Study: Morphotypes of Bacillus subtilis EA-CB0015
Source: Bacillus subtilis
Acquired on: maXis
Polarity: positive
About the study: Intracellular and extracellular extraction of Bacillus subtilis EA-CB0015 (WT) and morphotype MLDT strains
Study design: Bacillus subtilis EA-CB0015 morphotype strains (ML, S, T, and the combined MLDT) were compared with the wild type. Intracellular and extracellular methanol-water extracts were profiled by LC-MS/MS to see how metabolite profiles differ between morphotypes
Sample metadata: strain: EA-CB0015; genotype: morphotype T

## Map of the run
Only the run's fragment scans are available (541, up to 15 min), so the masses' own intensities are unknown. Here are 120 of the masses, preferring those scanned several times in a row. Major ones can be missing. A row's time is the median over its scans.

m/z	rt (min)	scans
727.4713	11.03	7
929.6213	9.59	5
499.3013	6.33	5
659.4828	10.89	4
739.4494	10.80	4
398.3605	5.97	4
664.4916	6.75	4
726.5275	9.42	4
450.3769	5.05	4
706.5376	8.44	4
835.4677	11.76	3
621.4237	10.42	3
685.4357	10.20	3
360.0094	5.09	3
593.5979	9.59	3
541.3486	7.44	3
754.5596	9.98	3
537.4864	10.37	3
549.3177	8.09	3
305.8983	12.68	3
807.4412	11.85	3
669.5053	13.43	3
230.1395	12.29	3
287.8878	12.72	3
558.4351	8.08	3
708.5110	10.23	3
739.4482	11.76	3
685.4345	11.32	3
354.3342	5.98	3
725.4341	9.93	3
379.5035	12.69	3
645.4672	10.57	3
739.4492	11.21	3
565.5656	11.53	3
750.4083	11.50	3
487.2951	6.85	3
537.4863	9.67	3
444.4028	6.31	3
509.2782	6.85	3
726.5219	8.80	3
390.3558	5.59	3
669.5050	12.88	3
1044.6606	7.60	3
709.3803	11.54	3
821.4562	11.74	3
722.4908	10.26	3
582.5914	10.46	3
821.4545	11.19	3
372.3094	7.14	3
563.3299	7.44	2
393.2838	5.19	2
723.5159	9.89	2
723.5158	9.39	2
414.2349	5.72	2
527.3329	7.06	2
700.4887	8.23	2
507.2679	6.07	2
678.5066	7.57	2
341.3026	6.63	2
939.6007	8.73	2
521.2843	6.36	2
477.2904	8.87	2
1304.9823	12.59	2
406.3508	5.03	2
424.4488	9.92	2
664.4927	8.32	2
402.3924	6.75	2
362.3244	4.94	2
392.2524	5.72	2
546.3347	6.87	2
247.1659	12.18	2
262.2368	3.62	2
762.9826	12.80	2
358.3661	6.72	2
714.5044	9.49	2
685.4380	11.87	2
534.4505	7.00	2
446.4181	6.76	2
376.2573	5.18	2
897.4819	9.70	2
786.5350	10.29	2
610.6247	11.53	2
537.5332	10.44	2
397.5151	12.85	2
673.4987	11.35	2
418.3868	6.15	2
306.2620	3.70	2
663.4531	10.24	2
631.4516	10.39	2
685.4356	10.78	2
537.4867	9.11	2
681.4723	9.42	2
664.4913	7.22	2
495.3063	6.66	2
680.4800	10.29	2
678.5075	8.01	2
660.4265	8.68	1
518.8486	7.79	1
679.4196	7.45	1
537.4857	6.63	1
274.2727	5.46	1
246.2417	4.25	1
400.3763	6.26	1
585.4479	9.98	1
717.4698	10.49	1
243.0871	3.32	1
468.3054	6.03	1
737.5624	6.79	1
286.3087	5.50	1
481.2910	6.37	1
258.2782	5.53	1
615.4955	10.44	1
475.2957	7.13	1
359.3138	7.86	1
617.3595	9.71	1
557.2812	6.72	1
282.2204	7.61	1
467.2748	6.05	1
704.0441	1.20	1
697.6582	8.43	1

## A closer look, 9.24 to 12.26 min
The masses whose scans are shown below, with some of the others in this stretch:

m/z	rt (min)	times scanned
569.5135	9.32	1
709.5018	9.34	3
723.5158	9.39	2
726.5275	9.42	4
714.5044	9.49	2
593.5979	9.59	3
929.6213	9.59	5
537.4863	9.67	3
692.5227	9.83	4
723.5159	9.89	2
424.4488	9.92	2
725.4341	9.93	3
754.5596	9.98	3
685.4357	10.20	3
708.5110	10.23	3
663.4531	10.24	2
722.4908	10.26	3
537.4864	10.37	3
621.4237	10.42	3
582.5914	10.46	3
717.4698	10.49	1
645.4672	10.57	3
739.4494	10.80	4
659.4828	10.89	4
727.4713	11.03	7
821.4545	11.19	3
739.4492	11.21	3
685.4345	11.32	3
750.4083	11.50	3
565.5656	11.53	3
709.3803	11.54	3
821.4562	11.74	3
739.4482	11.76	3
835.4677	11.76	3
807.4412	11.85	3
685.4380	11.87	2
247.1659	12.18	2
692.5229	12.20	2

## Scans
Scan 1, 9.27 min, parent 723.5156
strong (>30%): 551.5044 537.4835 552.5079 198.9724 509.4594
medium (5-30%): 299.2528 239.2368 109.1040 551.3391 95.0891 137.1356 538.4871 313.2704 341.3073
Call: Tentative composition C38H76O10P+.
Annotated peaks:
  551.5044: C35H67O4+
  551.3391: C27H52O9P+
  509.4594: C32H61O4+
  341.3073: C21H41O3+
  239.2368: C16H31O+

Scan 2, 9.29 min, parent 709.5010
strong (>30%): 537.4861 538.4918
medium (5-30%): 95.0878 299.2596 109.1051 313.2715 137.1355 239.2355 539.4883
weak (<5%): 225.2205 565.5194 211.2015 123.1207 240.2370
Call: Likely formula C37H73O10P ([M+H]+, ion C37H74O10P+). Estimated probability 0.95. Class: Glycerophospholipids.
Annotated peaks:
  565.5194: C36H69O4+
  537.4861: C34H65O4+
  299.2596: C18H35O3+
  239.2355: C16H31O+
  225.2205: C15H29O+

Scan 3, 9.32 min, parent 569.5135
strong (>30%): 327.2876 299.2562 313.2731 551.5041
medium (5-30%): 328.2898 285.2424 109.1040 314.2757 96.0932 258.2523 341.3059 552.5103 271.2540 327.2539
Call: Tentative composition C35H69O5+.
Annotated peaks:
  551.5041: C35H67O4+ (loss of H2O)
  341.3059: C21H41O3+
  327.2876: C20H39O3+
  327.2539: C19H35O4+
  313.2731: C19H37O3+
  299.2562: C18H35O3+
  285.2424: C17H33O3+

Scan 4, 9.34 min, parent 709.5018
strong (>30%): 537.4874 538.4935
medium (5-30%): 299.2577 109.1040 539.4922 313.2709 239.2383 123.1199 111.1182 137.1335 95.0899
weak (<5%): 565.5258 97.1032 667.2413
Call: Likely formula C37H73O10P ([M+H]+, ion C37H74O10P+). Estimated probability 0.95. Class: Glycerophospholipids.
Annotated peaks:
  537.4874: C34H65O4+
  299.2577: C18H35O3+
  239.2383: C16H31O+
  137.1335: C10H17+
  111.1182: C8H15+

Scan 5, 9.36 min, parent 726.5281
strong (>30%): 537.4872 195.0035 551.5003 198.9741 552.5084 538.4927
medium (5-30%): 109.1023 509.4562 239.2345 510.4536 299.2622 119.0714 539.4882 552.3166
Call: PG 31:0, C37H73O10P, [M+NH4]+; phosphatidylglycerol (or its isomer BMP) by its class-specific fragments.
Annotated peaks:
  537.4872: C34H65O4+
  510.4536: C31H60NO4+
  509.4562: C32H61O4+
  119.0714: C5H11O3+
  109.1023: C8H13+

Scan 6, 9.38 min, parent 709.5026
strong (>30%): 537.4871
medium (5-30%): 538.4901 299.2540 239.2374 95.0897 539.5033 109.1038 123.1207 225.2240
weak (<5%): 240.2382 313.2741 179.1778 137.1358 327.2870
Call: Likely formula C37H73O10P ([M+H]+, ion C37H74O10P+). Estimated probability 0.94. Class: Glycerophospholipids.
Annotated peaks:
  539.5033: C34H67O4+
  537.4871: C34H65O4+
  239.2374: C16H31O+
  225.2240: C15H29O+

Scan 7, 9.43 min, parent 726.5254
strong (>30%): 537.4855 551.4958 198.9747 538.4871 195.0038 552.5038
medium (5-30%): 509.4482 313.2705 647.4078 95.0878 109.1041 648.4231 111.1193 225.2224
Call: Tentative composition C37H77NO10P+. Estimated probability 0.83.
Annotated peaks:
  225.2224: C15H29O+

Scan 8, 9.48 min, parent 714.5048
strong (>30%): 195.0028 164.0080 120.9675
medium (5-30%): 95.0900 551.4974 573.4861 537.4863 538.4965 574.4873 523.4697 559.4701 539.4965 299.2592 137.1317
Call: A weak lead: PE 32:0, C37H74NO8P, [M+Na]+. Estimated probability 0.57.
Annotated peaks:
  573.4861: C35H66NaO4+
  299.2592: C18H35O3+
  195.0028: C3H9NaO6P+
  164.0080: C2H8NNaO4P+
  120.9675: C2H2O4P+

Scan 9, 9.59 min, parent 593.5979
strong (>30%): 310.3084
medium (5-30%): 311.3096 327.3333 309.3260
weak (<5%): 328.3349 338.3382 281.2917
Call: The ion is C38H77N2O2+. A better scan would help confirm this.

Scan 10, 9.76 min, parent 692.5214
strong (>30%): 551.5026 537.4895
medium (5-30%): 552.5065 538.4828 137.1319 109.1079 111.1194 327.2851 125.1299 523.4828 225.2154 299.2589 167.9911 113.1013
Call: Lipid: PE 32:0 (C37H74NO8P, [M+H]+).
Annotated peaks:
  551.5026: C35H67O4+
  538.4828: C33H64NO4+
  537.4895: C34H65O4+
  299.2589: C18H35O3+
  137.1319: C10H17+

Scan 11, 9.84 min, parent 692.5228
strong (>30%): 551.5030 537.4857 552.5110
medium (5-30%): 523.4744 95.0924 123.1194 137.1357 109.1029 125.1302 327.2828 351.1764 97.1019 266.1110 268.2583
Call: Lipid: PE 32:0 (C37H74NO8P, [M+H]+).
Annotated peaks:
  551.5030: C35H67O4+
  523.4744: C33H63O4+
  109.1029: C8H13+
  97.1019: C7H13+

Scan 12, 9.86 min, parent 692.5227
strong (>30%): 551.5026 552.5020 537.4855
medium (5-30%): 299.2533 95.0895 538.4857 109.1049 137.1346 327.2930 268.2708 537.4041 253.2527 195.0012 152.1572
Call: Lipid: PE 32:0 (C37H74NO8P, [M+H]+).
Annotated peaks:
  552.5020: C34H66NO4+
  551.5026: C35H67O4+
  538.4857: C33H64NO4+
  253.2527: C17H33O+

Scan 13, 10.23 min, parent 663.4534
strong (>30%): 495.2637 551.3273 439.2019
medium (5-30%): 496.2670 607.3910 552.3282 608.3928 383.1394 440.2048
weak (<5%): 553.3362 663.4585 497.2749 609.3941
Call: Tris(2,4-di-tert-butylphenyl)phosphate, C42H63O4P, [M+H]+, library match (level 2). SMILES CC(C)(C)c1ccc(OP(=O)(Oc2ccc(C(C)(C)C)cc2C(C)(C)C)Oc2ccc(C(C)(C)C)cc2C(C)(C)C)c(C(C)(C)C)c1. (Organic acids and derivatives / Organic phosphoric acids and derivatives).
Annotated peaks:
  663.4585: precursor
  607.3910: C38H56O4P+ (loss of C4H8)
  551.3273: C34H48O4P+
  495.2637: C30H40O4P+
  439.2019: C26H32O4P+
  383.1394: C22H24O4P+

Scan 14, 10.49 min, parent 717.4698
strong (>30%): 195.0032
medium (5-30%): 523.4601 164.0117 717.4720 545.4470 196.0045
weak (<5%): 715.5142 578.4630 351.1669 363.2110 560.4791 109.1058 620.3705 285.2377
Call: Tentative composition C36H71NaO10P+. Estimated probability 0.58. Class: Glycerophospholipids.
Annotated peaks:
  717.4720: precursor
  195.0032: C3H9NaO6P+

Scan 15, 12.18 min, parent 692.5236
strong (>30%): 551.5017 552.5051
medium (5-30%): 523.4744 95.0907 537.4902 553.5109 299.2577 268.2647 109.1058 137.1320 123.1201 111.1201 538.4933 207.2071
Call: Lipid: PE 32:0 (C37H74NO8P, [M+H]+).
Annotated peaks:
  551.5017: C35H67O4+
  537.4902: C34H65O4+
  523.4744: C33H63O4+
  299.2577: C18H35O3+
  268.2647: C17H34NO+
  137.1320: C10H17+

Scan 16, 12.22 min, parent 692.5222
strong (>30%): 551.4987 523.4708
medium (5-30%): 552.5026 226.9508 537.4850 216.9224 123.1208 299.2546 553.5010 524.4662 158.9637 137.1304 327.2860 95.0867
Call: PE 32:0, C37H74NO8P, [M+H]+; phosphatidylethanolamine by its class-specific fragments. Only the total of carbons and double bonds is known.
Annotated peaks:
  524.4662: C32H62NO4+
  523.4708: C33H63O4+
  95.0867: C7H11+

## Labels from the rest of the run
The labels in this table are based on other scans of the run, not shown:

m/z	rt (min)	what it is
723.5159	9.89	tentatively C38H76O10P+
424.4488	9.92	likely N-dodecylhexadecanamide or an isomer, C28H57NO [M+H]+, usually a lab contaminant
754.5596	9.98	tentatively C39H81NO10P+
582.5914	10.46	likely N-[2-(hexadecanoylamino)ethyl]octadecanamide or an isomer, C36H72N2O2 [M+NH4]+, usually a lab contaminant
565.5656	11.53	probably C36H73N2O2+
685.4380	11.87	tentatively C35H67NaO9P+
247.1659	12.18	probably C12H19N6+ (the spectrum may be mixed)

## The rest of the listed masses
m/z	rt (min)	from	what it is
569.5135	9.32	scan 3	tentatively C35H69O5+
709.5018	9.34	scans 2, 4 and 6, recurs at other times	probably C37H73O10P [M+H]+ (perhaps background, or a peak's tail)
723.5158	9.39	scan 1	tentatively C38H76O10P+
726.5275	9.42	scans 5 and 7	PG 31:0 or its isomer BMP, C37H73O10P [M+NH4]+
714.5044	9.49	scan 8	tentatively PE 32:0, C37H74NO8P [M+Na]+
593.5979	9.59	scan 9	probably C38H77N2O2+
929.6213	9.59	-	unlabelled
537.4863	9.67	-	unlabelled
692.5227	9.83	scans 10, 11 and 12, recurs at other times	PE 32:0, C37H74NO8P [M+H]+ (perhaps background, or a peak's tail)
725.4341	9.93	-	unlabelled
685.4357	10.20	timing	probably [M+Na]+ of the molecule that gives 663.4531 (putatively Tris(2,4-di-tert-butylphenyl)phosphate), usually a lab contaminant
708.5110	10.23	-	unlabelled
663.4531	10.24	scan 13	putatively Tris(2,4-di-tert-butylphenyl)phosphate, C42H63O4P [M+H]+, usually a lab contaminant
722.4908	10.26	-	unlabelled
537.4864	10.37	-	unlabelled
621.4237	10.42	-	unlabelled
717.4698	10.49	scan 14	tentatively C36H71NaO10P+
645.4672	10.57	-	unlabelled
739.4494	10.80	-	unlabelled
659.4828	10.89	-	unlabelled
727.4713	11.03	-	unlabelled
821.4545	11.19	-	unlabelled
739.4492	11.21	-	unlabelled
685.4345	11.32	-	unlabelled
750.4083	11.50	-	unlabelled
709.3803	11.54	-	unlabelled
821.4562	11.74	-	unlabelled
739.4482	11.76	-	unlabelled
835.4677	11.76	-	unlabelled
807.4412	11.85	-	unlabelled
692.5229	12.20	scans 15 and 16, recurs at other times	PE 32:0, C37H74NO8P [M+H]+ (perhaps background, or a peak's tail)

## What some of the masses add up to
- At 10.24 min, 2 masses probably come from one molecule, putatively Tris(2,4-di-tert-butylphenyl)phosphate (C42H63O4P), usually a lab contaminant: 663.4531 [M+H]+ and 685.4357 [M+Na]+.